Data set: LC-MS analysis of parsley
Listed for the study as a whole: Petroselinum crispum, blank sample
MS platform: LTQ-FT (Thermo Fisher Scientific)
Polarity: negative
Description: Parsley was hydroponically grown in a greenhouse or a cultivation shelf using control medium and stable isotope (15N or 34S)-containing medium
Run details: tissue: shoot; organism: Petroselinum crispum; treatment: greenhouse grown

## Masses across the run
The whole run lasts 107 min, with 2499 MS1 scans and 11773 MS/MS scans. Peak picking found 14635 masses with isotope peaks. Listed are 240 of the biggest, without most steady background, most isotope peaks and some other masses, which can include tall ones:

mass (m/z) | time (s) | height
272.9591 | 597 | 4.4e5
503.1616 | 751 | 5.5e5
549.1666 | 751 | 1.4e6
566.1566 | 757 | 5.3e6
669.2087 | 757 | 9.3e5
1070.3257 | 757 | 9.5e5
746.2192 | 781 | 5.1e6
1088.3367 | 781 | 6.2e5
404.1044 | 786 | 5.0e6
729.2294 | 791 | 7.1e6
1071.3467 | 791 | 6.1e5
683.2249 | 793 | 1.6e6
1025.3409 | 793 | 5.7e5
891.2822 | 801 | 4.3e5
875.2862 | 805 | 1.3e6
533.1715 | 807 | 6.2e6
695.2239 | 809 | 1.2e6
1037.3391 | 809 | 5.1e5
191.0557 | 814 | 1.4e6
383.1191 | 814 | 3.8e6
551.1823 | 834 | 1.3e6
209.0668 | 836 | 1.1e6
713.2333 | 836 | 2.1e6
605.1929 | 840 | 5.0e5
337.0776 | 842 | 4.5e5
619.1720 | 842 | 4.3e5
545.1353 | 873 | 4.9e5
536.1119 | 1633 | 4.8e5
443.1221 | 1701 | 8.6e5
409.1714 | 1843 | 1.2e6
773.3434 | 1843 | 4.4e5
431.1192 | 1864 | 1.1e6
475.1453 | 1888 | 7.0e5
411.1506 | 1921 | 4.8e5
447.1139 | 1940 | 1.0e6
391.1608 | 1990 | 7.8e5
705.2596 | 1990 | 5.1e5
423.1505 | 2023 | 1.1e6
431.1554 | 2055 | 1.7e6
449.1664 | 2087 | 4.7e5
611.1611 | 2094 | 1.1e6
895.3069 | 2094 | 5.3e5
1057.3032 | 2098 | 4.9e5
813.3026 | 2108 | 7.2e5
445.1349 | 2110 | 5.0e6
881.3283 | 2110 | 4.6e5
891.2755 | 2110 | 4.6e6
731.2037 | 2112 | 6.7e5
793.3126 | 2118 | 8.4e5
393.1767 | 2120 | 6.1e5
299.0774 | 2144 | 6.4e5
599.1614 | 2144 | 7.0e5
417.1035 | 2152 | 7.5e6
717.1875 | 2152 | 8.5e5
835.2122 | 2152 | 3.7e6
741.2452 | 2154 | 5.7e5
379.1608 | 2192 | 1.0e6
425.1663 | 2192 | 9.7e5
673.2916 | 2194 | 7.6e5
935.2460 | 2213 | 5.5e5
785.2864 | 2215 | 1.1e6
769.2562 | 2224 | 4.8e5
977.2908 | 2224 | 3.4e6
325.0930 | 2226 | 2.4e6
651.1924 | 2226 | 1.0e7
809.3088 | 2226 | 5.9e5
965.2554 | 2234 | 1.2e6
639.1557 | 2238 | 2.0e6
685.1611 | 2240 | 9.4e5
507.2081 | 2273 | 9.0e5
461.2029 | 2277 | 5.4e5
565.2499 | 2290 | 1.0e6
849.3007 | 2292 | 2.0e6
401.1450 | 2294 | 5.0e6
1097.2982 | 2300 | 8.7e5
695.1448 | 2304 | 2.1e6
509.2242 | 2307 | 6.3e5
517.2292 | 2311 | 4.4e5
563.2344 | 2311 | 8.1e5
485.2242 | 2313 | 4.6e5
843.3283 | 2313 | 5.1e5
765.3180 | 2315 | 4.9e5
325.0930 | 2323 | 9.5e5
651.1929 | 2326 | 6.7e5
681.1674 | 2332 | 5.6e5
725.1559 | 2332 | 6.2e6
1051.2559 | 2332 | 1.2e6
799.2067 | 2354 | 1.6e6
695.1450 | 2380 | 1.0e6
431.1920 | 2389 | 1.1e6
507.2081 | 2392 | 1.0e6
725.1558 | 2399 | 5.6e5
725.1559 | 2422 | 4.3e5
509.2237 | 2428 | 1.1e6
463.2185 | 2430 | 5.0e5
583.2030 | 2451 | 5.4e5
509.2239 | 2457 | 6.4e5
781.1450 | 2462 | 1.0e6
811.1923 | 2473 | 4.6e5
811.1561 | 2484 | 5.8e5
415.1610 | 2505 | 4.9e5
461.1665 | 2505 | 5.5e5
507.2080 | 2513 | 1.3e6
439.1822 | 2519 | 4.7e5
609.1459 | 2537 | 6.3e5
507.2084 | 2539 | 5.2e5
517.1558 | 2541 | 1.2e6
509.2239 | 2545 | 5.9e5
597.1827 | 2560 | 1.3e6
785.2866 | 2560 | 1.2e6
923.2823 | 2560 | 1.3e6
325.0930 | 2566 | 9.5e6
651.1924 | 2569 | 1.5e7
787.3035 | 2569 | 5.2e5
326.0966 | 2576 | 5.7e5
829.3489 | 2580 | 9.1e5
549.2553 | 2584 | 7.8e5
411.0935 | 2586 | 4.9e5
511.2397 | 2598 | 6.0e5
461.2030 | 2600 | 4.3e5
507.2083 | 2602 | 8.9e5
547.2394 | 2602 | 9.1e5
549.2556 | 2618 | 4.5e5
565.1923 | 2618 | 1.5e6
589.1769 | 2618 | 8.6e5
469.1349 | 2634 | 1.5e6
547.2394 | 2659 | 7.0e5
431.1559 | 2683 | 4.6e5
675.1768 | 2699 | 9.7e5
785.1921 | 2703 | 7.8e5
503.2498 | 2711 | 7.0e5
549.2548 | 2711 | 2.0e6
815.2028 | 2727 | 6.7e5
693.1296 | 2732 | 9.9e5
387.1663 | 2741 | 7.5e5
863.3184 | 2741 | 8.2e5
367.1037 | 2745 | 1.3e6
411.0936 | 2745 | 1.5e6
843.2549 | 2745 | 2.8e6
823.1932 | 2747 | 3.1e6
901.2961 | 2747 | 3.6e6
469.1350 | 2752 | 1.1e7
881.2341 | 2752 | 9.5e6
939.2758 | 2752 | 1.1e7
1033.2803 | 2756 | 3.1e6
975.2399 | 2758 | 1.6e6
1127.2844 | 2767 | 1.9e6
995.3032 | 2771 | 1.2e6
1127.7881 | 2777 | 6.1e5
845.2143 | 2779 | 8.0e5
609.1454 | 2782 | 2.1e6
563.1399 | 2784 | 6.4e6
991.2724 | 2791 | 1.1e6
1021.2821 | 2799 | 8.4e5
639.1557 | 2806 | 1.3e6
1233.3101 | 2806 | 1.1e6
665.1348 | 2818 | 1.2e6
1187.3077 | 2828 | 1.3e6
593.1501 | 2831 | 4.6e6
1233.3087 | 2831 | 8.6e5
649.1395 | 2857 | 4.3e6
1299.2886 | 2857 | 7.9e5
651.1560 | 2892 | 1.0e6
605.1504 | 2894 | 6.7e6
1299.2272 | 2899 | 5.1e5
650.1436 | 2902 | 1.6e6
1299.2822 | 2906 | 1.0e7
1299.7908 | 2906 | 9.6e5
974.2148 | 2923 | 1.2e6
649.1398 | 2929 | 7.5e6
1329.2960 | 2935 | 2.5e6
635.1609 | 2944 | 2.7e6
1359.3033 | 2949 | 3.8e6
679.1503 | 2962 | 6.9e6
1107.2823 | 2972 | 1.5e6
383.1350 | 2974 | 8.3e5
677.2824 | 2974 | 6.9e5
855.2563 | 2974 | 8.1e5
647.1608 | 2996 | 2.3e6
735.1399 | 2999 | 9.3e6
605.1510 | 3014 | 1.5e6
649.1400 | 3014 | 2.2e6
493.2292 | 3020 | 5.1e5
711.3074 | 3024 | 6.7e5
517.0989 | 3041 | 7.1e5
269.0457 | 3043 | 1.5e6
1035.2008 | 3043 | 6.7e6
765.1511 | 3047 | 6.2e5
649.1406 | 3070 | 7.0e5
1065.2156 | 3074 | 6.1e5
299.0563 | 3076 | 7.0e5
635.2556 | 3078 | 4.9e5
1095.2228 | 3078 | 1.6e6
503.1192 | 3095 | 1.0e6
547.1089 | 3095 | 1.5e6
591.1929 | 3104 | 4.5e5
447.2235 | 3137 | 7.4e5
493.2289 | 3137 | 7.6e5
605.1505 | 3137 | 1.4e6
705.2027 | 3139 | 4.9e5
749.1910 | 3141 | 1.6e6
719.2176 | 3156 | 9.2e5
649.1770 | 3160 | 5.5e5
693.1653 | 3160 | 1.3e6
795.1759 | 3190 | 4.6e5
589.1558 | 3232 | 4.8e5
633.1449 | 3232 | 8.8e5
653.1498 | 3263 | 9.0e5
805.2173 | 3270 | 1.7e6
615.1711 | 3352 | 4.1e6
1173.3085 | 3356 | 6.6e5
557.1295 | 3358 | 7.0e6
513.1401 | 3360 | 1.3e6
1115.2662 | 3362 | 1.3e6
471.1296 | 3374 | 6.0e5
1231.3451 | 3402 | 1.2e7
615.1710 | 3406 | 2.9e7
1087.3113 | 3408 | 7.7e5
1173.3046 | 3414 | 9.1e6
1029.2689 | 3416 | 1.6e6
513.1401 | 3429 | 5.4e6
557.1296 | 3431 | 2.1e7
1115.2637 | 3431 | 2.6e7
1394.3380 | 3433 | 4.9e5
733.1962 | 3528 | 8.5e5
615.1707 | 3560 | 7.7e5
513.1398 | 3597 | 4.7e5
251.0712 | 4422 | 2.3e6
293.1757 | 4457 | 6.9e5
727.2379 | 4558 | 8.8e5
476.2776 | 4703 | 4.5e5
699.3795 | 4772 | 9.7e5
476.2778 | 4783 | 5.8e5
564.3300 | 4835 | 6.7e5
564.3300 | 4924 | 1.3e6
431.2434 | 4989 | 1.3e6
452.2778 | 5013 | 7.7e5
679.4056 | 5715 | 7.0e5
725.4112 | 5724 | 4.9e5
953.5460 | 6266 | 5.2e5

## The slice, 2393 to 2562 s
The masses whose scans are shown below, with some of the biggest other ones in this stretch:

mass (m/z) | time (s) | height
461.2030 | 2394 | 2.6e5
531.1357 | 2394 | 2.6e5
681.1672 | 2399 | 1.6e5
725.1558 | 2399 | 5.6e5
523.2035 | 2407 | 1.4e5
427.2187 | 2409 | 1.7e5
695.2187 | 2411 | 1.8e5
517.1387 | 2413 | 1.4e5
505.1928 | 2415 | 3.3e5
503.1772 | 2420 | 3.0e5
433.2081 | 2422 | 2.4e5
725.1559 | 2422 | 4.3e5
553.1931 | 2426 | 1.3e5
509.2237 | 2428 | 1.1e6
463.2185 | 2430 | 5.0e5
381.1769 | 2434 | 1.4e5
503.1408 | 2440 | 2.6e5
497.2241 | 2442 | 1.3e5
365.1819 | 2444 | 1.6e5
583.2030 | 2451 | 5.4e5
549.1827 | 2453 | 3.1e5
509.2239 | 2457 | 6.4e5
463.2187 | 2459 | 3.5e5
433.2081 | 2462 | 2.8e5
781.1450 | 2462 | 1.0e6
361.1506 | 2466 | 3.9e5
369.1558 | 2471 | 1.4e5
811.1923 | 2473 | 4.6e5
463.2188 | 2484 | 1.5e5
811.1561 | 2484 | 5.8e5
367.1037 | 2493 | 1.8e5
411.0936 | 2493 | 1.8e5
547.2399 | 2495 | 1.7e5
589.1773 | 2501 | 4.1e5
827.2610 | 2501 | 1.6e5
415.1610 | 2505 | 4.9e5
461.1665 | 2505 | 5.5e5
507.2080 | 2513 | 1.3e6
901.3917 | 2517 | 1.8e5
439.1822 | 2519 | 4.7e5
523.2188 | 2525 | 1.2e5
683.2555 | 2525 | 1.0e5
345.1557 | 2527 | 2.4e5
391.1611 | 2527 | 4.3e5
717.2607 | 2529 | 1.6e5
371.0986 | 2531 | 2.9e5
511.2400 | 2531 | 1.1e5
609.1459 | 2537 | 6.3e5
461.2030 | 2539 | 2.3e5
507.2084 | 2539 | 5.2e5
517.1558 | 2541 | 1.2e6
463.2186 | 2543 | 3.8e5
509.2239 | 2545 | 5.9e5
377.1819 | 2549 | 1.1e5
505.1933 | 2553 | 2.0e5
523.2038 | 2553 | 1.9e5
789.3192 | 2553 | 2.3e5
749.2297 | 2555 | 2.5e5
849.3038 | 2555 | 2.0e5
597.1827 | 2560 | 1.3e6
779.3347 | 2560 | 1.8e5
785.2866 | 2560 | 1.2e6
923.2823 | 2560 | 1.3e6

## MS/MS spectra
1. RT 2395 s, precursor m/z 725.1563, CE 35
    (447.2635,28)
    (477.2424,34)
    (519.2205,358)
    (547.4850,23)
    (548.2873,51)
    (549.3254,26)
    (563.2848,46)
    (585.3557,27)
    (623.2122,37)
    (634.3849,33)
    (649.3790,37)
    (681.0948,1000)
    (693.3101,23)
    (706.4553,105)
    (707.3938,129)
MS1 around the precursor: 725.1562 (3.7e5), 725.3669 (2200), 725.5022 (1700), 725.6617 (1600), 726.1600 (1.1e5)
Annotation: Tentative composition C31H33O20-. This scan alone may not settle the call.
Peak formulas, by exact mass: 681.0948 = C28H25O20- loss of C3H8

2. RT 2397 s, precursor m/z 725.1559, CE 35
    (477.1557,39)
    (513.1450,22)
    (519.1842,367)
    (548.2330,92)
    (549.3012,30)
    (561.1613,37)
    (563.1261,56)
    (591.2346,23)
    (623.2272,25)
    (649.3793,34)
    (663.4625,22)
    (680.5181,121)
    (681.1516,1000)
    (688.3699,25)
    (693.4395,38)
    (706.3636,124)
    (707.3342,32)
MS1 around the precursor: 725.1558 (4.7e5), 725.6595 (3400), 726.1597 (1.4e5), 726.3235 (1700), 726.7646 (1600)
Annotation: Tentative composition C31H33O20-. This scan alone may not settle the call. Much of the strong signal is not assigned to this ion.

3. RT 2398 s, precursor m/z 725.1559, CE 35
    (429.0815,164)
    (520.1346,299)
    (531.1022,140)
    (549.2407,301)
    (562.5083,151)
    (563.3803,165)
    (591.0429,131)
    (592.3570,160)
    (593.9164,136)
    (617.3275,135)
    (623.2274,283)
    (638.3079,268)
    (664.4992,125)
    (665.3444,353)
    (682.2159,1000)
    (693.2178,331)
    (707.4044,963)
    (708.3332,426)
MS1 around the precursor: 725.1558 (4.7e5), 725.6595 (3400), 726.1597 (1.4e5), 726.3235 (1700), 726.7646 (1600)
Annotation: Tentative composition C31H33O20-. This scan alone may not settle the call. Much of the strong signal is not assigned to this ion.

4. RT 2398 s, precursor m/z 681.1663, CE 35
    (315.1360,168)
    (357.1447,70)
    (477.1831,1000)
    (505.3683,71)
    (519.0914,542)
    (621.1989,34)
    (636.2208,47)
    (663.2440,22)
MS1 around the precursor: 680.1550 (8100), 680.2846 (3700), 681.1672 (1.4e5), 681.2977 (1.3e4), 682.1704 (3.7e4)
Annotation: Tentative composition C30H33O18-. This scan alone may not settle the call. Much of the strong signal is not assigned to this ion.

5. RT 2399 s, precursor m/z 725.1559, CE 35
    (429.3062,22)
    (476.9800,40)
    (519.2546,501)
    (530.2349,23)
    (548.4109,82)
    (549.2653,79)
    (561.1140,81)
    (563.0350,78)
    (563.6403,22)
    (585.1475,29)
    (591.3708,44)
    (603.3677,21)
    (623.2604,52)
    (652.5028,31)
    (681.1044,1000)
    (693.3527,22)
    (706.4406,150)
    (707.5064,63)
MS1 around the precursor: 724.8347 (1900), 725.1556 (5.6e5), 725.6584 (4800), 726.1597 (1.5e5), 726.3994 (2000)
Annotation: Tentative composition C31H33O20-. This scan alone may not settle the call. Much of the strong signal is not assigned to this ion.

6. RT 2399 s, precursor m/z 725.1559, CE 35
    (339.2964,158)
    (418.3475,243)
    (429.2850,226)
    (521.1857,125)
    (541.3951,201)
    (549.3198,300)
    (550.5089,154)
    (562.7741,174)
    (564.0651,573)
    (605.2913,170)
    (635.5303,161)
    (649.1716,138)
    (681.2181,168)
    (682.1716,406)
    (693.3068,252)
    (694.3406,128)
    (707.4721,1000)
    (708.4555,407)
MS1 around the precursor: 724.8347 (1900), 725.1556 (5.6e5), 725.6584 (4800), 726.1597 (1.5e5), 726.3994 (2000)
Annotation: Tentative composition C31H33O20-. This scan alone may not settle the call. Much of the strong signal is not assigned to this ion.

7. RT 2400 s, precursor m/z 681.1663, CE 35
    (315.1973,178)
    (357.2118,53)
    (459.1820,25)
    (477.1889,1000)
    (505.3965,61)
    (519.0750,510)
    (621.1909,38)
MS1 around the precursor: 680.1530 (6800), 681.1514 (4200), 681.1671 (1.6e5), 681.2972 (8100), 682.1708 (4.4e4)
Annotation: Candidate ion formulas, none certain: C34H35O11P2-, score 0.29; C24H34N4O17P-, score 0.15.

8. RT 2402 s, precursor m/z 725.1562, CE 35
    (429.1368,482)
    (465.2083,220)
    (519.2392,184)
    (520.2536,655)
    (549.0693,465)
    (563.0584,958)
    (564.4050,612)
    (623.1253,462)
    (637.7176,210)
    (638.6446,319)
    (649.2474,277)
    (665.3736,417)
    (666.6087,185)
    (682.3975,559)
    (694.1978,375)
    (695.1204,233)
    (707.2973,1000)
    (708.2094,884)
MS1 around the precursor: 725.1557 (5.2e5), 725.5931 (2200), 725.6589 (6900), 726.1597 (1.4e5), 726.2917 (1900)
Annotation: Tentative composition C31H33O20-. This scan alone may not settle the call. Much of the strong signal is not assigned to this ion.

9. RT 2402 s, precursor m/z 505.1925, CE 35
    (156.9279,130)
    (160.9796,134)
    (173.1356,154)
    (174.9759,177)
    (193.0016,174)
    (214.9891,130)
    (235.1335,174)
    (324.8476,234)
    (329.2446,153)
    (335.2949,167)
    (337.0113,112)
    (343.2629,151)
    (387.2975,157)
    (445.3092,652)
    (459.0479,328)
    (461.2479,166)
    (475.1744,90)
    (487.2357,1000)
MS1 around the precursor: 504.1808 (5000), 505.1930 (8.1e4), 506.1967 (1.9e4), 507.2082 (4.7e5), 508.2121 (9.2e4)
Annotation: Tentative composition C22H33O13-. Much of the strong signal is not assigned to this ion.

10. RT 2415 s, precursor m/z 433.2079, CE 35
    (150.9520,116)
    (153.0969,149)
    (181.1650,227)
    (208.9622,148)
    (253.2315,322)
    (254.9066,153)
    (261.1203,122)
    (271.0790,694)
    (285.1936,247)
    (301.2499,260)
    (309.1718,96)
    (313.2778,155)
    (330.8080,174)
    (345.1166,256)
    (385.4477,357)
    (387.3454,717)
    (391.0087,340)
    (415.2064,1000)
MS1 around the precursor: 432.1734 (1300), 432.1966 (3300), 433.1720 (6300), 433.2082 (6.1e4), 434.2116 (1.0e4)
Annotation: Tentative composition C20H33O10-. This scan alone may not settle the call. Much of the strong signal is not assigned to this ion.

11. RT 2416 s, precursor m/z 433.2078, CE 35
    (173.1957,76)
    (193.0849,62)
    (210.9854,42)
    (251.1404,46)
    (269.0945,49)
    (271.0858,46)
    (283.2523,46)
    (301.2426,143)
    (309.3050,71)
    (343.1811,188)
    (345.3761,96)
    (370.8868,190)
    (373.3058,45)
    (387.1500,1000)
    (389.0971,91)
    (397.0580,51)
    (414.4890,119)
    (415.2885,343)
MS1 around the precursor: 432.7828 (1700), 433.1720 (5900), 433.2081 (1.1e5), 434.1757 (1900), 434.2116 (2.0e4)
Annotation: Tentative composition C20H33O10-. This scan alone may not settle the call. Much of the strong signal is not assigned to this ion.

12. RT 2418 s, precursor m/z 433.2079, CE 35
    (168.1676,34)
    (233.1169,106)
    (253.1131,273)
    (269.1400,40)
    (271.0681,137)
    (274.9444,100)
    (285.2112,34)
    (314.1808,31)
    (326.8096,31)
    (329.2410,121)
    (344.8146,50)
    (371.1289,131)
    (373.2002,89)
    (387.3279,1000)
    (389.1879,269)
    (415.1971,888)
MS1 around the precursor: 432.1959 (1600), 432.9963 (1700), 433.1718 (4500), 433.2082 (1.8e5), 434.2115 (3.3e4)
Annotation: Tentative composition C20H33O10-. This scan alone may not settle the call. Much of the strong signal is not assigned to this ion.

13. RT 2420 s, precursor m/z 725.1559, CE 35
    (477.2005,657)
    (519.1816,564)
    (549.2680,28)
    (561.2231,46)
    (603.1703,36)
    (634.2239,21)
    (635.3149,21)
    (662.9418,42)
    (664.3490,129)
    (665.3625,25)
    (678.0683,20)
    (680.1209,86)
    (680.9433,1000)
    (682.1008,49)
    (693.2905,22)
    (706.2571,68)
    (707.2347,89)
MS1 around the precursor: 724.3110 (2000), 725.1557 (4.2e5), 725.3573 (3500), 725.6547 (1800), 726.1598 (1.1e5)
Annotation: Tentative composition C31H33O20-. This scan alone may not settle the call. Much of the strong signal is not assigned to this ion.

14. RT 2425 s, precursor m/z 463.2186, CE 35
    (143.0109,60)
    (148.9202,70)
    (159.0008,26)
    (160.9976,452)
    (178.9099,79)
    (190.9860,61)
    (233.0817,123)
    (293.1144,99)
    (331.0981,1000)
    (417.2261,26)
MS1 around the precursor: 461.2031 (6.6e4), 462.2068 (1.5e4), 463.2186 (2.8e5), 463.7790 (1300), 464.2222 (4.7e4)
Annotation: Tentative composition C21H35O11-. This ion alone may not settle the call. Much of the strong signal is not assigned to this ion.

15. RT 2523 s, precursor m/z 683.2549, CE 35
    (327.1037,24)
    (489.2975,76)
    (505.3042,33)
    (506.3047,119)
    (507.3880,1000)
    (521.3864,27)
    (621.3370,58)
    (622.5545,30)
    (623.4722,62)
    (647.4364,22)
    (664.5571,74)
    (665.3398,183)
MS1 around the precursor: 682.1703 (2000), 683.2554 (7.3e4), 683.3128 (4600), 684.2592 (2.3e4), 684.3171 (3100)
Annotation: Tentative composition C32H43O16-. Much of the strong signal is not assigned to this ion.

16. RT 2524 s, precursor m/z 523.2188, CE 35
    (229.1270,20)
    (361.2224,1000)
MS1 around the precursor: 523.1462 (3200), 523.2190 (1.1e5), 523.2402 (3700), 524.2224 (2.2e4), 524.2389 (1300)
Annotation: Tentative composition C26H35O11-. This scan alone may not settle the call.

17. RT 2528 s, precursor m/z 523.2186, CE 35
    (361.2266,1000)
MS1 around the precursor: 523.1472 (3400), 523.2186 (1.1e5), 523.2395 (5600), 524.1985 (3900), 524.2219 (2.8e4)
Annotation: Tentative composition C26H35O11-. This scan alone may not settle the call.

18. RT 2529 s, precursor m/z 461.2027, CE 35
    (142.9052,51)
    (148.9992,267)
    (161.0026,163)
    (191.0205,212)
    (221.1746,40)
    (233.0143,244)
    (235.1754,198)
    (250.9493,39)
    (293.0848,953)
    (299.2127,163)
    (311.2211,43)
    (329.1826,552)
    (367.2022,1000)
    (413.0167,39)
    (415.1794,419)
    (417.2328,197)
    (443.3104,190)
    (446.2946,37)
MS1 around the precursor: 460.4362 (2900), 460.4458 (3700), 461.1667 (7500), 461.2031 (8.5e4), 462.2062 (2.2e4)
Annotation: Tentative composition C21H33O11-. Much of the strong signal is not assigned to this ion.

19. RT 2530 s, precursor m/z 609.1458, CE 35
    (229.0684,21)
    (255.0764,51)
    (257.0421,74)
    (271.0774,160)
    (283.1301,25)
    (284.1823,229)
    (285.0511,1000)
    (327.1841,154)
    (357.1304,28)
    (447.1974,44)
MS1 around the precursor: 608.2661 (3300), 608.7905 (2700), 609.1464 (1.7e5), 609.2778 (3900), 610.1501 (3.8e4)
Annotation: Tentative composition C27H29O16-. This scan alone may not settle the call. Much of the strong signal is not assigned to this ion.

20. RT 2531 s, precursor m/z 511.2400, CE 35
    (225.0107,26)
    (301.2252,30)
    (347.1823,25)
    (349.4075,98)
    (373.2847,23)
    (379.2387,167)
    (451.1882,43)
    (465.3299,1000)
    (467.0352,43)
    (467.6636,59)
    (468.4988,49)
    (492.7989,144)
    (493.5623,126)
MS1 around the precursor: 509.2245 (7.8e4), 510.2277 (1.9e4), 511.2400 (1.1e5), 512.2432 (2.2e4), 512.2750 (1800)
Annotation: Tentative composition C22H39O13-. This scan alone may not settle the call. Much of the strong signal is not assigned to this ion.

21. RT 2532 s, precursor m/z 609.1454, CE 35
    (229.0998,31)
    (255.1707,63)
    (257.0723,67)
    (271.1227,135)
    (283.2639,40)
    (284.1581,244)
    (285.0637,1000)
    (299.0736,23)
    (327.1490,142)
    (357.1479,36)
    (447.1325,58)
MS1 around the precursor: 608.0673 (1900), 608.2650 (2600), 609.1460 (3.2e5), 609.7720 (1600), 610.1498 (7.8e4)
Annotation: Ion formula C27H29O16-; adduct and structure open. This scan alone may not settle the call.

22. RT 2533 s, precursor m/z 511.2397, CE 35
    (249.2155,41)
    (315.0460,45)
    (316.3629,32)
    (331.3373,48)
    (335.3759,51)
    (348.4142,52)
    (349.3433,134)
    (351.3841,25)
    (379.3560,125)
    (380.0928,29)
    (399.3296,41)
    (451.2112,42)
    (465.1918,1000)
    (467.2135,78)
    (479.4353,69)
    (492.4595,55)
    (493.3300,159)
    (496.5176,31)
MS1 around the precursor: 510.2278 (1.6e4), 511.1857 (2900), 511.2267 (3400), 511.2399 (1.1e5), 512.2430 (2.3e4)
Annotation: Tentative composition C22H39O13-. This scan alone may not settle the call. Much of the strong signal is not assigned to this ion.

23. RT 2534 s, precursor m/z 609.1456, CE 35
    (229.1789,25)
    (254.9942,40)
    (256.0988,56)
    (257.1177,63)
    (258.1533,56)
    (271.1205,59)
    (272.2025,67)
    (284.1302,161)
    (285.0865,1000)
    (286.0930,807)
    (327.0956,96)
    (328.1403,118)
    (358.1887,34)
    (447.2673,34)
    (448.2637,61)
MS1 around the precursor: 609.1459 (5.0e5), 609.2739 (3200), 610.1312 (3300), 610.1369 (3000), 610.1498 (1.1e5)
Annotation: Tentative composition C27H29O16-. This scan alone may not settle the call. Much of the strong signal is not assigned to this ion.

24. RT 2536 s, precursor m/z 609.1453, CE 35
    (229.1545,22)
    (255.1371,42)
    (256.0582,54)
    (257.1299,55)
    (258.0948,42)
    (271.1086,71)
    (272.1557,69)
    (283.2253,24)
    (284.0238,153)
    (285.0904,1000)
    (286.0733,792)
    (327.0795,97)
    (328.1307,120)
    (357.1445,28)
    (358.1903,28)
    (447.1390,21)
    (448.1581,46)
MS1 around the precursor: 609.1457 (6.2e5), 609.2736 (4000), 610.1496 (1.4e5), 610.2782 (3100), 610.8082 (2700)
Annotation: Ion formula C27H29O16-; adduct and structure open. This scan alone may not settle the call.

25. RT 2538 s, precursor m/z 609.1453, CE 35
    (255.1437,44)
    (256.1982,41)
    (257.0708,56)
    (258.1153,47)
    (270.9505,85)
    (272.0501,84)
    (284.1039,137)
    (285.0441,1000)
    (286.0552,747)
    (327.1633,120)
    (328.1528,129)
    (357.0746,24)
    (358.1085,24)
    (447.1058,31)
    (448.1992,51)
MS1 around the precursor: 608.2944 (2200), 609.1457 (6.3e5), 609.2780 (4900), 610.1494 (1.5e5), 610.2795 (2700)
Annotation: Ion formula C27H29O16-; adduct and structure open. This scan alone may not settle the call.

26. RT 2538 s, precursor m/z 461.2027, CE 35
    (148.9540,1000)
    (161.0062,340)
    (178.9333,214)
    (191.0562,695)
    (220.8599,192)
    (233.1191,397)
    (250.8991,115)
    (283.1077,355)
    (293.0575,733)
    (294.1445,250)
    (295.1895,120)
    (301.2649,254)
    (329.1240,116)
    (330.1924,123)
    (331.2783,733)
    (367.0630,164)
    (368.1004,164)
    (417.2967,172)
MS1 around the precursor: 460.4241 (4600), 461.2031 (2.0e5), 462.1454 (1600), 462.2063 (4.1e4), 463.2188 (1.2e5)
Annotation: Tentative composition C21H33O11-. Much of the strong signal is not assigned to this ion.

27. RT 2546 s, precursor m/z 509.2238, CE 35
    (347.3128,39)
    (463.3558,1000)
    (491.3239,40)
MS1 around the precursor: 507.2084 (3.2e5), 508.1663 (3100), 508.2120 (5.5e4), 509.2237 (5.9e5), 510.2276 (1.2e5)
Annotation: Tentative composition C22H37O13-. Much of the strong signal is not assigned to this ion.

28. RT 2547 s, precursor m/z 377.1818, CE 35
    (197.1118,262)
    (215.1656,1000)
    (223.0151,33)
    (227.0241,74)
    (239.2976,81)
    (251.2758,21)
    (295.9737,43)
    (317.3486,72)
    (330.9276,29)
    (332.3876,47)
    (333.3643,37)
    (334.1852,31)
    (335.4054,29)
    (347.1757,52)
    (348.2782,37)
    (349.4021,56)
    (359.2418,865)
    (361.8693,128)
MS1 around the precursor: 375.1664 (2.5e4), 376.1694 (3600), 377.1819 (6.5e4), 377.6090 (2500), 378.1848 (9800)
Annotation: Tentative composition C17H29O9-. Much of the strong signal is not assigned to this ion.

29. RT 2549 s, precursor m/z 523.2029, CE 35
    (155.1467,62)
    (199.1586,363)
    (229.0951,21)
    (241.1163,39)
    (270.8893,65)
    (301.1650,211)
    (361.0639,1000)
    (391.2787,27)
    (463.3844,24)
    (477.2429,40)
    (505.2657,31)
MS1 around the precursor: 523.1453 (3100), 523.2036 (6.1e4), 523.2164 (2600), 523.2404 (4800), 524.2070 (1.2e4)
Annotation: Tentative composition C22H35O14-. This ion alone may not settle the call.
Peak formulas, by exact mass: 361.0639 = C10H17O14-; 301.1650 = C15H25O6-

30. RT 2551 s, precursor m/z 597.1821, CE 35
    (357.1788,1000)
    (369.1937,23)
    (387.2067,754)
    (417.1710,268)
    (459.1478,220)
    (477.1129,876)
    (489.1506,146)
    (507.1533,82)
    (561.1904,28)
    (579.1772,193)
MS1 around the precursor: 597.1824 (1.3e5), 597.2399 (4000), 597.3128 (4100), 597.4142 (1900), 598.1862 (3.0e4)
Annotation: Tentative composition C27H33O15-. This scan alone may not settle the call. Much of the strong signal is not assigned to this ion.

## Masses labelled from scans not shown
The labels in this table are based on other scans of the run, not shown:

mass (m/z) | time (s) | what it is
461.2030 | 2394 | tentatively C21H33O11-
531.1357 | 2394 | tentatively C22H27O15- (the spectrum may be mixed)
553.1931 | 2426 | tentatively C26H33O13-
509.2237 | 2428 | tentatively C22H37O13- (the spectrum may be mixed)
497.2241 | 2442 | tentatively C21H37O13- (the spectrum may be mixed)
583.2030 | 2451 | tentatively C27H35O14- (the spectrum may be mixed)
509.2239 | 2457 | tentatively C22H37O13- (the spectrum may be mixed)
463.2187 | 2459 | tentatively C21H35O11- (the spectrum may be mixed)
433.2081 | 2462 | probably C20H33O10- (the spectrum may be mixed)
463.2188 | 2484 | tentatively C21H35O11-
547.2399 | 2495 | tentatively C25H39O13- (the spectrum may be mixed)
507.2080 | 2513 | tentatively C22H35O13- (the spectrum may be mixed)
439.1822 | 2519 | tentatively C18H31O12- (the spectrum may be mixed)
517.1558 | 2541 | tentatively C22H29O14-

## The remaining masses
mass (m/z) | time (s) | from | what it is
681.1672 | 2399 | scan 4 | tentatively C30H33O18- (the spectrum may be mixed)
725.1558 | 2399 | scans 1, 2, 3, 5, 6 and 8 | tentatively C31H33O20-
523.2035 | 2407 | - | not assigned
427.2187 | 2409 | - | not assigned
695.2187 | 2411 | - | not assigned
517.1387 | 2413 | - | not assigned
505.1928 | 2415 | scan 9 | tentatively C22H33O13- (the spectrum may be mixed)
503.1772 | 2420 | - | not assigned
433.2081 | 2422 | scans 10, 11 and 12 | tentatively C20H33O10- (the spectrum may be mixed)
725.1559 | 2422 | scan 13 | tentatively C31H33O20- (the spectrum may be mixed)
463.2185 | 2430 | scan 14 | tentatively C21H35O11- (the spectrum may be mixed)
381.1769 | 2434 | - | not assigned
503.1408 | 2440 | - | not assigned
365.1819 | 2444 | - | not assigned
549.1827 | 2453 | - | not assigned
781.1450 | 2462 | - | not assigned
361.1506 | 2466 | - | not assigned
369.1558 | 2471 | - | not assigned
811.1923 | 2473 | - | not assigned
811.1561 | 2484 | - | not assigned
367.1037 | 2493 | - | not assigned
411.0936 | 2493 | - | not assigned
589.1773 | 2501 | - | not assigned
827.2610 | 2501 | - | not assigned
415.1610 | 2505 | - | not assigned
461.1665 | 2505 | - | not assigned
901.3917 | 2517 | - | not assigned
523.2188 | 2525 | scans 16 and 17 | tentatively C26H35O11-
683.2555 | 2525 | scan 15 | tentatively C32H43O16- (the spectrum may be mixed)
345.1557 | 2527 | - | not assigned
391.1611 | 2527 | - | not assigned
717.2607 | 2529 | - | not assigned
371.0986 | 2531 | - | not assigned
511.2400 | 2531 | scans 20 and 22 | tentatively C22H39O13- (the spectrum may be mixed)
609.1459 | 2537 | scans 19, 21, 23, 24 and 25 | tentatively C27H29O16- (the spectrum may be mixed)
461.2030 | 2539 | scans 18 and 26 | tentatively C21H33O11- (the spectrum may be mixed)
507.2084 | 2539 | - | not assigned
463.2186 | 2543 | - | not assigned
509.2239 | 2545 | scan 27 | tentatively C22H37O13- (the spectrum may be mixed)
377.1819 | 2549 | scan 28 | tentatively C17H29O9- (the spectrum may be mixed)
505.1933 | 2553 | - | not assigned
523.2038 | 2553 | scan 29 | tentatively C22H35O14-
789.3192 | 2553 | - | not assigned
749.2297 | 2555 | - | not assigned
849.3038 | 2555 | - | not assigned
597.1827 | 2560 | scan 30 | tentatively C27H33O15- (the spectrum may be mixed)
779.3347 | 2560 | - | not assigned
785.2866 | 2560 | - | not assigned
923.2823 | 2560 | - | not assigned